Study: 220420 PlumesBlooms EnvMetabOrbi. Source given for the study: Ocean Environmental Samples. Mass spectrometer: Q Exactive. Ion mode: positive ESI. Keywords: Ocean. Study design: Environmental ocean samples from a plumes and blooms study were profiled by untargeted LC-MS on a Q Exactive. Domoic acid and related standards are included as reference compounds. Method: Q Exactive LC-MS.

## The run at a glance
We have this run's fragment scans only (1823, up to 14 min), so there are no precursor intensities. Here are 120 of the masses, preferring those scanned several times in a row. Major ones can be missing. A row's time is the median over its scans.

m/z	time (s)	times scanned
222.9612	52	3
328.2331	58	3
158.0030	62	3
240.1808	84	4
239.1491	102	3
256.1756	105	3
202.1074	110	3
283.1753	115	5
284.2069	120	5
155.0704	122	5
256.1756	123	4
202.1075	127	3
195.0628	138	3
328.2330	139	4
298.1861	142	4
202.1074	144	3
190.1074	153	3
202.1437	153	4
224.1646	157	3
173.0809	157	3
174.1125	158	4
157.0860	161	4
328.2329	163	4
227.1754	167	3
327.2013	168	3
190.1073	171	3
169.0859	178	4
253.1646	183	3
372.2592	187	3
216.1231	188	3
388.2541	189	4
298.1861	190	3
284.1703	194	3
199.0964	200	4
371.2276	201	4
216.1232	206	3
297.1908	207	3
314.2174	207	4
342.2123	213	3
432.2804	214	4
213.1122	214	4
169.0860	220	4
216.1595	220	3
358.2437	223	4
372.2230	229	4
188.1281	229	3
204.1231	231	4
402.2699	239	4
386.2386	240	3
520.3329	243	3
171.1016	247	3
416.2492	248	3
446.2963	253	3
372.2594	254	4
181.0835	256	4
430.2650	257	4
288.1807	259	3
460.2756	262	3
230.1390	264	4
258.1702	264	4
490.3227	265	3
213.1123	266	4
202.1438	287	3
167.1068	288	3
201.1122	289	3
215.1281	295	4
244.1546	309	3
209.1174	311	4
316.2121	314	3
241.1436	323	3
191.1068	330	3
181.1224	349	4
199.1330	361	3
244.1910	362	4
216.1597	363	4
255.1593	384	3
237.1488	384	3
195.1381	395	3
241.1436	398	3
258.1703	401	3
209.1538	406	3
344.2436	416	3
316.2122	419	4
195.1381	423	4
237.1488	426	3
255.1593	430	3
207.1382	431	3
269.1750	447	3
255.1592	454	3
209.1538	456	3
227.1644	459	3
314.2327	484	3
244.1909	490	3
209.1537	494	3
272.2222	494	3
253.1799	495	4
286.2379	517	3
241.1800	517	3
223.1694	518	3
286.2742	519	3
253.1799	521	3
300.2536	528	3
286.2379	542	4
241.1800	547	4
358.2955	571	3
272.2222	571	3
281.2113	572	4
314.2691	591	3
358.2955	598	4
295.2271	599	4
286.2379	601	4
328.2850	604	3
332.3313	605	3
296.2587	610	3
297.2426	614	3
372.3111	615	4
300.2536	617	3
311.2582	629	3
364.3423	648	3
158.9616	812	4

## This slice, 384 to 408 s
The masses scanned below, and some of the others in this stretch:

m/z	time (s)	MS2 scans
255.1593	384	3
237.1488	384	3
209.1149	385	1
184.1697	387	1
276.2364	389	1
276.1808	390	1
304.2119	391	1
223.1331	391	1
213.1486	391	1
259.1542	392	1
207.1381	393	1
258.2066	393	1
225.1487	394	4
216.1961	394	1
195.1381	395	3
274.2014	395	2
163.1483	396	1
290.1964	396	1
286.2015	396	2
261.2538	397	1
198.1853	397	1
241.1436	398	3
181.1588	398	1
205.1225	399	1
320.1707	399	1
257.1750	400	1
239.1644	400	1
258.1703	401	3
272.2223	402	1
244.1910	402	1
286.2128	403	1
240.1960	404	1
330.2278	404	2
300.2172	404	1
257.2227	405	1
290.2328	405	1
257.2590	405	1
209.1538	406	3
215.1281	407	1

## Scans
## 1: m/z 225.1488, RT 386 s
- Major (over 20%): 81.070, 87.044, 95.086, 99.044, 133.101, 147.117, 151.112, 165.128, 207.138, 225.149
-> Composition C13H21O3+; not identified further.
Peak assignments:
81.070 = C6H9+
87.044 = C4H7O2+
95.086 = C7H11+
99.044 = C5H7O2+
147.117 = C11H15+ (loss of C2H6O3)
151.112 = C10H15O+ (loss of C3H6O2)
165.128 = C11H17O+ (loss of C2H4O2)
207.138 = C13H19O2+ (loss of H2O)
225.149 = precursor

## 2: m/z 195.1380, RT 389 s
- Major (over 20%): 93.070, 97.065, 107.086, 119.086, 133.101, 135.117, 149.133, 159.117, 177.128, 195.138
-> Composition C12H19O2+; not identified further.
Peak assignments:
93.070 = C7H9+
97.065 = C6H9O+ (loss of C6H10O)
107.086 = C8H11+ (loss of C4H8O2)
119.086 = C9H11+ (loss of C3H8O2)
135.117 = C10H15+ (loss of C2H4O2)
149.133 = C11H17+ (loss of CH2O2)
159.117 = C12H15+ (loss of 2 H2O)
177.128 = C12H17O+ (loss of H2O)
195.138 = precursor

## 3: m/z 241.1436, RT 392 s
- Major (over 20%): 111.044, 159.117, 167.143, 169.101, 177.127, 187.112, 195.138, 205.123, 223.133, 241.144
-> Composition C13H21O4+; not identified further.
Peak assignments:
111.044 = C6H7O2+
159.117 = C12H15+
167.143 = C11H19O+ (loss of C2H2O3)
169.101 = C13H13+
177.127 = C12H17O+ (loss of CH2O2 + H2O)
187.112 = C13H15O+ (loss of 3 H2O)
195.138 = C12H19O2+ (loss of CH2O2)
205.123 = C13H17O2+ (loss of 2 H2O)
223.133 = C13H19O3+ (loss of H2O)
241.144 = precursor

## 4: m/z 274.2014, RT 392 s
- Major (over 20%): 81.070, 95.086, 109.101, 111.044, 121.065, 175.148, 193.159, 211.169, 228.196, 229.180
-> Composition C14H28NO4+; not identified further.
Peak assignments:
81.070 = C6H9+
95.086 = C7H11+
109.101 = C8H13+
111.044 = C6H7O2+
121.065 = C8H9O+
175.148 = C13H19+
193.159 = C13H21O+
211.169 = C13H23O2+ (loss of CH5NO2)
228.196 = C13H26NO2+ (loss of CH2O2)
229.180 = C13H25O3+ (loss of CH3NO)

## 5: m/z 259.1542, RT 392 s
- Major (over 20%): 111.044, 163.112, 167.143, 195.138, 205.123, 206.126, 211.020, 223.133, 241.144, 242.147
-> C13H23O5+; most likely C13H22O5 as [M+H]+. No structure assigned.
Peak assignments:
111.044 = C6H7O2+
163.112 = C11H15O+
167.143 = C11H19O+ (loss of C2H4O4)
195.138 = C12H19O2+ (loss of CH2O2 + H2O)
205.123 = C13H17O2+ (loss of 3 H2O)
223.133 = C13H19O3+ (loss of 2 H2O)
241.144 = C13H21O4+ (loss of H2O)
Ranked candidates for C13H22O5 [M+H]+:
12% O=C(O)CCCCCCCCC(=O)CCC(=O)O (in silico)
9% 6-oxotridecanedioic acid, O=C(O)CCCCCCC(=O)CCCCC(=O)O
5% 2-oxotridecanedioic acid, O=C(O)CCCCCCCCCCC(=O)C(=O)O
74% other

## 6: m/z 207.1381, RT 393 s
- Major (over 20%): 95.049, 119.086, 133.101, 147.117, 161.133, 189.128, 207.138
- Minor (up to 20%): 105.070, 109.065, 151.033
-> Composition C13H19O2+; not identified further.
Peak assignments:
95.049 = C6H7O+
105.070 = C8H9+
109.065 = C7H9O+ (loss of C6H10O)
119.086 = C9H11+ (loss of C4H8O2)
147.117 = C11H15+ (loss of C2H4O2)
161.133 = C12H17+ (loss of CH2O2)
189.128 = C13H17O+ (loss of H2O)
207.138 = precursor

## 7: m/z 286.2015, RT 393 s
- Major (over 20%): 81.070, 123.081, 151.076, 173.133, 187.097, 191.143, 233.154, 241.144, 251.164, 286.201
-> Composition C15H28NO4+; not identified further.
Peak assignments:
81.070 = C6H9+
123.081 = C8H11O+
151.076 = C9H11O2+
173.133 = C13H17+
187.097 = C9H15O4+ (loss of C6H13N)
191.143 = C13H19O+
233.154 = C15H21O2+ (loss of 2 H2O + NH3)
241.144 = C13H21O4+ (loss of C2H7N)
251.164 = C15H23O3+ (loss of H2O + NH3)
286.201 = precursor

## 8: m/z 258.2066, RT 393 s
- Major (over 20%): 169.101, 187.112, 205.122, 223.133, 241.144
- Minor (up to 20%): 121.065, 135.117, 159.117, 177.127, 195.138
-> Best ion formula, uncertain: C14H28NO3+. Some main peaks are unassigned, so the spectrum may be mixed.

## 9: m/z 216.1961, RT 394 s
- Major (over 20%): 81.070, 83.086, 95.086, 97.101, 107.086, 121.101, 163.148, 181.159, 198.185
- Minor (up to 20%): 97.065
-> Composition C12H26NO2+; not identified further.
Peak assignments:
81.070 = C6H9+
83.086 = C6H11+
95.086 = C7H11+
97.065 = C6H9O+
97.101 = C7H13+
107.086 = C8H11+
163.148 = C12H19+ (loss of 2 H2O + NH3)
181.159 = C12H21O+ (loss of H2O + NH3)
198.185 = C12H24NO+ (loss of H2O)

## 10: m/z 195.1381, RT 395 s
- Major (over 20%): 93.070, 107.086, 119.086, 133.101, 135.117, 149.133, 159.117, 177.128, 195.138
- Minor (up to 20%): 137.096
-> Composition C12H19O2+; not identified further.
Peak assignments:
93.070 = C7H9+
107.086 = C8H11+ (loss of C4H8O2)
119.086 = C9H11+ (loss of C3H8O2)
135.117 = C10H15+ (loss of C2H4O2)
137.096 = C9H13O+ (loss of C3H6O)
149.133 = C11H17+ (loss of CH2O2)
159.117 = C12H15+ (loss of 2 H2O)
177.128 = C12H17O+ (loss of H2O)
195.138 = precursor

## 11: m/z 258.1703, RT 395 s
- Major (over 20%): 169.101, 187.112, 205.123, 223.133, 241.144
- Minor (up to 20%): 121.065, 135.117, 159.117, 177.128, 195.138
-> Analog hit: Isolactarorufin | CC1(C)CC2C(C1)C(C)(O)C13CC1(COC3=O)C2O | [M+NH4]+ | delta -26.0157 | -C2H2. Ion C13H24NO4+, neutral C13H20O4. Likely change: C2H2 fewer. The formula is firmer than the structure.
Peak assignments:
121.065 = C8H9O+
135.117 = C10H15+
159.117 = C12H15+
177.128 = C12H17O+
187.112 = C13H15O+
195.138 = C12H19O2+ (loss of CH5NO2)
205.123 = C13H17O2+ (loss of 2 H2O + NH3)
223.133 = C13H19O3+ (loss of H2O + NH3)
241.144 = C13H21O4+ (loss of NH3)

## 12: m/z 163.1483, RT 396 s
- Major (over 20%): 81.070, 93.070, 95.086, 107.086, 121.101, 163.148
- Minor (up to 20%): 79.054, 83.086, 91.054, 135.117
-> Composition C12H19+; not identified further.
Peak assignments:
79.054 = C6H7+ (loss of C6H12)
81.070 = C6H9+ (loss of C6H10)
83.086 = C6H11+ (loss of C6H8)
91.054 = C7H7+ (loss of C5H12)
93.070 = C7H9+ (loss of C5H10)
95.086 = C7H11+ (loss of C5H8)
107.086 = C8H11+ (loss of C4H8)
135.117 = C10H15+ (loss of C2H4)
163.148 = precursor

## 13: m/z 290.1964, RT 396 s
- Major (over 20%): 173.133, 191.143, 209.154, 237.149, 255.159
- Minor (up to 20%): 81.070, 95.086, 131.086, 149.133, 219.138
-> Level 3: related to the [M+NH4]+ ion of 4-Oxododecanedioic acid, O=C(O)CCCCCCCC(=O)CCC(=O)O, with +C2H4 (+28.0313 Da). So [M+NH4]+ of C14H24O5. Treat the relationship as a lead only.
Peak assignments:
95.086 = C7H11+
149.133 = C11H17+
173.133 = C13H17+
191.143 = C13H19O+
209.154 = C13H21O2+
219.138 = C14H19O2+
237.149 = C14H21O3+ (loss of 2 H2O + NH3)
255.159 = C14H23O4+ (loss of H2O + NH3)

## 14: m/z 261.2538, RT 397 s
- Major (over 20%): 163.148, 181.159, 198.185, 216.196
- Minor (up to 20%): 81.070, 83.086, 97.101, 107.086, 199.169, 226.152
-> Best ion formula, uncertain: C14H33N2O2+.
Peak assignments:
81.070 = C6H9+
83.086 = C6H11+
97.101 = C7H13+
107.086 = C8H11+
198.185 = C12H24NO+
216.196 = C12H26NO2+ (loss of C2H7N)

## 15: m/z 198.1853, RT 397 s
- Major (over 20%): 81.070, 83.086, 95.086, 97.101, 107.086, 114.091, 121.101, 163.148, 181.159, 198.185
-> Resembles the [M+H-H2O]+ spectrum of 3-hydroxylauric acid (CCCCCCCCCC(O)CC(=O)O, m/z 199.1693); the precursor differs by +HN -O. That gives C12H24NO+. Probably O replaced by NH (such as acid to amide); the site is not known.
Peak assignments:
81.070 = C6H9+
83.086 = C6H11+
95.086 = C7H11+
97.101 = C7H13+
107.086 = C8H11+
114.091 = C6H12NO+ (loss of C6H12)
163.148 = C12H19+ (loss of H2O + NH3)
181.159 = C12H21O+ (loss of NH3)
198.185 = precursor

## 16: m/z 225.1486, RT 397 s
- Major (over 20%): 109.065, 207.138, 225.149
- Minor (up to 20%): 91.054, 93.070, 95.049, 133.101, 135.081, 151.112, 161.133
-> Composition C13H21O3+; not identified further.
Peak assignments:
91.054 = C7H7+
93.070 = C7H9+
95.049 = C6H7O+
109.065 = C7H9O+
135.081 = C9H11O+ (loss of C4H10O2)
151.112 = C10H15O+ (loss of C3H6O2)
161.133 = C12H17+ (loss of CH2O2 + H2O)
207.138 = C13H19O2+ (loss of H2O)
225.149 = precursor

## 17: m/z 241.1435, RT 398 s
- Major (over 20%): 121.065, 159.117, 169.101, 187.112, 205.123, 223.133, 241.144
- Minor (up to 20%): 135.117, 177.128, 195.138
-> Appears at about the same time as scan 11, and together they fit one molecule, C13H20O4, as [M+NH4]+ there and [M+H]+ here. That would make the ion C13H21O4+.
Peak assignments:
121.065 = C8H9O+
135.117 = C10H15+
159.117 = C12H15+
169.101 = C13H13+
177.128 = C12H17O+ (loss of CH2O2 + H2O)
187.112 = C13H15O+ (loss of 3 H2O)
205.123 = C13H17O2+ (loss of 2 H2O)
223.133 = C13H19O3+ (loss of H2O)
241.144 = precursor

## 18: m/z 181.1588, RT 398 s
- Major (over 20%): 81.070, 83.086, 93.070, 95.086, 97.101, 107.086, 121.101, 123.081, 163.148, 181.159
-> Composition C12H21O+; not identified further.
Peak assignments:
81.070 = C6H9+
83.086 = C6H11+ (loss of C6H10O)
93.070 = C7H9+ (loss of C5H12O)
95.086 = C7H11+ (loss of C5H10O)
97.101 = C7H13+ (loss of C5H8O)
107.086 = C8H11+ (loss of C4H10O)
123.081 = C8H11O+ (loss of C4H10)
163.148 = C12H19+ (loss of H2O)
181.159 = precursor

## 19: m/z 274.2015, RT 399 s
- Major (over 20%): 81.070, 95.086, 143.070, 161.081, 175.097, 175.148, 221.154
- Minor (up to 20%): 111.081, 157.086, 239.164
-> Composition C14H28NO4+; not identified further.
Peak assignments:
81.070 = C6H9+
95.086 = C7H11+
111.081 = C7H11O+
143.070 = C7H11O3+
157.086 = C8H13O3+
161.081 = C7H13O4+
175.097 = C8H15O4+ (loss of C6H13N)
175.148 = C13H19+
221.154 = C14H21O2+ (loss of 2 H2O + NH3)
239.164 = C14H23O3+ (loss of H2O + NH3)

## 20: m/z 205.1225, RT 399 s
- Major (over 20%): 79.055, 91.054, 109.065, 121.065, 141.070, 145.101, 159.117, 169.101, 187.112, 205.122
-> Comes out with scan 11, and the two masses fit one molecule, C13H20O4, as [M+NH4]+ there and [M+H-2H2O]+ here. The ion is then C13H17O2+.
Peak assignments:
79.055 = C6H7+
91.054 = C7H7+
109.065 = C7H9O+ (loss of C6H8O)
121.065 = C8H9O+ (loss of C5H8O)
141.070 = C11H9+
145.101 = C11H13+ (loss of C2H4O2)
159.117 = C12H15+ (loss of CH2O2)
169.101 = C13H13+ (loss of 2 H2O)
187.112 = C13H15O+ (loss of H2O)
205.122 = precursor

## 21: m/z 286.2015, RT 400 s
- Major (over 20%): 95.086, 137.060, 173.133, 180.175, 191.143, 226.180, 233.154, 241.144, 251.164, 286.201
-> Composition C15H28NO4+; not identified further.
Peak assignments:
95.086 = C7H11+
137.060 = C8H9O2+
173.133 = C13H17+
180.175 = C12H22N+
191.143 = C13H19O+
226.180 = C13H24NO2+ (loss of C2H4O2)
233.154 = C15H21O2+ (loss of 2 H2O + NH3)
241.144 = C13H21O4+ (loss of C2H7N)
251.164 = C15H23O3+ (loss of H2O + NH3)
286.201 = precursor

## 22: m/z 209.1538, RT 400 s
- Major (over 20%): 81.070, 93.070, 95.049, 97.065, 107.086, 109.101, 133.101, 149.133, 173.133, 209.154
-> Composition C13H21O2+; not identified further.
Peak assignments:
81.070 = C6H9+
93.070 = C7H9+
95.049 = C6H7O+
97.065 = C6H9O+
107.086 = C8H11+
109.101 = C8H13+
149.133 = C11H17+ (loss of C2H4O2)
173.133 = C13H17+ (loss of 2 H2O)
209.154 = precursor

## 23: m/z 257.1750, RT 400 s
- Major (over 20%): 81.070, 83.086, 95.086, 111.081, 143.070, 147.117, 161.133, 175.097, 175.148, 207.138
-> Composition C14H25O4+; not identified further.
Peak assignments:
81.070 = C6H9+
83.086 = C6H11+
95.086 = C7H11+
111.081 = C7H11O+
143.070 = C7H11O3+
147.117 = C11H15+
161.133 = C12H17+
175.097 = C8H15O4+ (loss of C6H10)
175.148 = C13H19+
207.138 = C13H19O2+

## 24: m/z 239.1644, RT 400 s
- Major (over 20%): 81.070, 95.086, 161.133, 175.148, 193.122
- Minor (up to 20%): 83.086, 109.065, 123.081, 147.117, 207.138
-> Composition C14H23O3+; not identified further.
Peak assignments:
81.070 = C6H9+
83.086 = C6H11+
95.086 = C7H11+
109.065 = C7H9O+
123.081 = C8H11O+
147.117 = C11H15+ (loss of C3H8O3)
161.133 = C12H17+ (loss of C2H6O3)
175.148 = C13H19+ (loss of CH2O2 + H2O)
193.122 = C12H17O2+ (loss of C2H6O)
207.138 = C13H19O2+ (loss of CH4O)

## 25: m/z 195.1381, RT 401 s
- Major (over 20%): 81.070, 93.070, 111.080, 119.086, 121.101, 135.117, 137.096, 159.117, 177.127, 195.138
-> Composition C12H19O2+; not identified further.
Peak assignments:
81.070 = C6H9+
93.070 = C7H9+
111.080 = C7H11O+ (loss of C5H8O)
119.086 = C9H11+ (loss of C3H8O2)
135.117 = C10H15+ (loss of C2H4O2)
137.096 = C9H13O+ (loss of C3H6O)
159.117 = C12H15+ (loss of 2 H2O)
177.127 = C12H17O+ (loss of H2O)
195.138 = precursor

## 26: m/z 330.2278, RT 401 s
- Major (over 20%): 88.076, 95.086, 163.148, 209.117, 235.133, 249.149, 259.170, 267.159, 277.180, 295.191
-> Best ion formula, uncertain: C17H32NO5+.
Peak assignments:
88.076 = C4H10NO+
95.086 = C7H11+
163.148 = C12H19+
235.133 = C14H19O3+
249.149 = C15H21O3+
259.170 = C17H23O2+
267.159 = C15H23O4+
277.180 = C17H25O3+ (loss of 2 H2O + NH3)
295.191 = C17H27O4+ (loss of H2O + NH3)

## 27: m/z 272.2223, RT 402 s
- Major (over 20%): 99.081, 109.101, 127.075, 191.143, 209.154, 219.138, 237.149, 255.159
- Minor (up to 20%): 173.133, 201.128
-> C15H30NO3+; most likely C15H26O3 as [M+NH4]+. No structure assigned.
Peak assignments:
99.081 = C6H11O+
109.101 = C8H13+
127.075 = C7H11O2+
173.133 = C13H17+
191.143 = C13H19O+
209.154 = C13H21O2+

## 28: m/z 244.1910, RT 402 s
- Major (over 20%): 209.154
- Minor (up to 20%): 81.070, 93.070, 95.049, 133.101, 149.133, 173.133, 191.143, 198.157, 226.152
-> C13H26NO3+; most likely C13H22O3 as [M+NH4]+. No structure assigned.
Peak assignments:
81.070 = C6H9+
93.070 = C7H9+
95.049 = C6H7O+
149.133 = C11H17+
173.133 = C13H17+
191.143 = C13H19O+ (loss of 2 H2O + NH3)
209.154 = C13H21O2+ (loss of H2O + NH3)
Ranked candidates for C13H22O3 [M+NH4]+:
11% tridecane-2,5,12-trione, CC(=O)CCCCCCC(=O)CCC(C)=O
89% other

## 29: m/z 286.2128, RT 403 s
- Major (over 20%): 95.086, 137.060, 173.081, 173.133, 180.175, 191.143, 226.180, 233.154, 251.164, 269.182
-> C14H28N3O3+; most likely C14H27N3O3 as [M+H]+. No structure assigned. This scan alone may not settle the call.
Peak assignments:
95.086 = C7H11+
137.060 = C8H9O2+
173.133 = C13H17+
180.175 = C12H22N+
191.143 = C13H19O+
226.180 = C13H24NO2+ (loss of CH4N2O)

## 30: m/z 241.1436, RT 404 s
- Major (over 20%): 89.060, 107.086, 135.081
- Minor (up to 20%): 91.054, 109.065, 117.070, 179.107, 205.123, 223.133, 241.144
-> Comes out with scan 11, and together they fit one molecule, C13H20O4, as [M+NH4]+ there and [M+H]+ here. The ion is then C13H21O4+.
Peak assignments:
89.060 = C4H9O2+
91.054 = C7H7+
107.086 = C8H11+
109.065 = C7H9O+
117.070 = C9H9+
135.081 = C9H11O+
179.107 = C11H15O2+ (loss of C2H6O2)
205.123 = C13H17O2+ (loss of 2 H2O)
223.133 = C13H19O3+ (loss of H2O)
241.144 = precursor

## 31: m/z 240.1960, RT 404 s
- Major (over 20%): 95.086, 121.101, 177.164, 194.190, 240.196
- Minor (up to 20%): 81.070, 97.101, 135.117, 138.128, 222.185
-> Composition C14H26NO2+; not identified further.
Peak assignments:
81.070 = C6H9+
95.086 = C7H11+
97.101 = C7H13+
135.117 = C10H15+
138.128 = C9H16N+
177.164 = C13H21+ (loss of CH5NO2)
194.190 = C13H24N+ (loss of CH2O2)
222.185 = C14H24NO+ (loss of H2O)
240.196 = precursor

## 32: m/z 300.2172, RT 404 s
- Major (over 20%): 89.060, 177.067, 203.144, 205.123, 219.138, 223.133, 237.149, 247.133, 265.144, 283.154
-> Best ion formula, uncertain: C16H30NO4+. This ion alone may not settle the call.
Peak assignments:
203.144 = C14H19O+
205.123 = C13H17O2+
219.138 = C14H19O2+
223.133 = C13H19O3+
237.149 = C14H21O3+

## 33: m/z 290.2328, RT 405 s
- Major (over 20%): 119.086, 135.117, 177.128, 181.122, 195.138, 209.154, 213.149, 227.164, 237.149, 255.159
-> Best ion formula, uncertain: C15H32NO4+.
Peak assignments:
119.086 = C9H11+
135.117 = C10H15+
177.128 = C12H17O+
195.138 = C12H19O2+
209.154 = C13H21O2+
213.149 = C12H21O3+
227.164 = C13H23O3+

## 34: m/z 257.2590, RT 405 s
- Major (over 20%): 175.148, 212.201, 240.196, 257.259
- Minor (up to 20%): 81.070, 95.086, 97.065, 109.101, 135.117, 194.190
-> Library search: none. No formula scored well. Mass differences fit C2H7N to 212.201.

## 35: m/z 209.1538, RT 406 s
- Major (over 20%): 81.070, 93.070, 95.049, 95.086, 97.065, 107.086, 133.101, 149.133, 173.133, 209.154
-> Elutes with scan 28, and together they fit one molecule, C13H22O3, as [M+NH4]+ there and [M+H-H2O]+ here. So this ion is probably C13H21O2+.
Peak assignments:
81.070 = C6H9+
93.070 = C7H9+
95.049 = C6H7O+
95.086 = C7H11+
97.065 = C6H9O+
107.086 = C8H11+
149.133 = C11H17+ (loss of C2H4O2)
173.133 = C13H17+ (loss of 2 H2O)
209.154 = precursor

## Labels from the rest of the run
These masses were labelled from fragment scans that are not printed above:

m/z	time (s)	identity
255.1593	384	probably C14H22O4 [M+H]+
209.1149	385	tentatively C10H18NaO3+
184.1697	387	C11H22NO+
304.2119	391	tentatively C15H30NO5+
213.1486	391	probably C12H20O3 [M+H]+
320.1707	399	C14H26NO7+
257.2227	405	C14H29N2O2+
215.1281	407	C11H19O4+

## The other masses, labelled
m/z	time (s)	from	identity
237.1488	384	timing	probably [M+H-H2O]+ of the molecule that gives 255.1593 (C14H22O4)
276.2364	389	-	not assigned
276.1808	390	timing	probably [M+NH4]+ of the molecule that gives 259.1542 (C13H22O5)
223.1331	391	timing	probably [M+H-2H2O]+ of the molecule that gives 259.1542 (C13H22O5)
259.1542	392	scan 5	probably C13H22O5 [M+H]+
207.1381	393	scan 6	C13H19O2+
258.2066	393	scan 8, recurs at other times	tentatively C14H28NO3+ (the spectrum may be mixed) (perhaps background, or a peak's tail)
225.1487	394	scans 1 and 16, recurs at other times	C13H21O3+ (perhaps background, or a peak's tail)
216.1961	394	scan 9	C12H26NO2+
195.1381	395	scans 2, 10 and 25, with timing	probably [M+H-H2O]+ of the molecule that gives 213.1486 (C12H20O3)
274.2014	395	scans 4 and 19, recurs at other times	C14H28NO4+ (perhaps background, or a peak's tail)
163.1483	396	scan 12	C12H19+
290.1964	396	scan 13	probably C14H24O5 [M+NH4]+
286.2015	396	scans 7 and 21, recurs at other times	C15H28NO4+ (perhaps background, or a peak's tail)
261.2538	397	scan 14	tentatively C14H33N2O2+
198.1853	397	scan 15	C12H24NO+
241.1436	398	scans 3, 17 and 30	probably C13H20O4 [M+H]+
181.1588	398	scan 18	C12H21O+
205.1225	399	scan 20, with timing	probably [M+H-2H2O]+ of the molecule that gives 241.1436 (C13H20O4)
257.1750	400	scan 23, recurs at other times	C14H25O4+ (perhaps background, or a peak's tail)
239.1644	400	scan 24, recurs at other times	C14H23O3+ (perhaps background, or a peak's tail)
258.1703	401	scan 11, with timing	probably [M+NH4]+ of the molecule that gives 241.1436 (C13H20O4)
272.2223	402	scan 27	probably C15H26O3 [M+NH4]+
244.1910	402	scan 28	probably C13H22O3 [M+NH4]+
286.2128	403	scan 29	probably C14H27N3O3 [M+H]+
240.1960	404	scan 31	C14H26NO2+
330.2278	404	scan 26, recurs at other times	tentatively C17H32NO5+ (perhaps background, or a peak's tail)
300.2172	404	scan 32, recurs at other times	tentatively C16H30NO4+ (perhaps background, or a peak's tail)
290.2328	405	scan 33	tentatively C15H32NO4+
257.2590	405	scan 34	not assigned
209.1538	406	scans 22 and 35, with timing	probably [M+H-H2O]+ of the molecule that gives 244.1910 (C13H22O3)

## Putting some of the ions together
- At 384 s, 2 masses probably come from one molecule, C14H22O4: 255.1593 [M+H]+ and 237.1488 [M+H-H2O]+.
- At 391 s, 2 masses probably come from one molecule, C12H20O3: 213.1486 [M+H]+ and 195.1381 [M+H-H2O]+.
- At 392 s, 3 masses probably come from one molecule, C13H22O5: 259.1542 [M+H]+, 276.1808 [M+NH4]+ and 223.1331 [M+H-2H2O]+.
- At 398 s, 3 masses probably come from one molecule, C13H20O4: 241.1436 [M+H]+, 258.1703 [M+NH4]+ and 205.1225 [M+H-2H2O]+.
- At 402 s, 2 masses probably come from one molecule, C13H22O3: 244.1910 [M+NH4]+ and 209.1538 [M+H-H2O]+.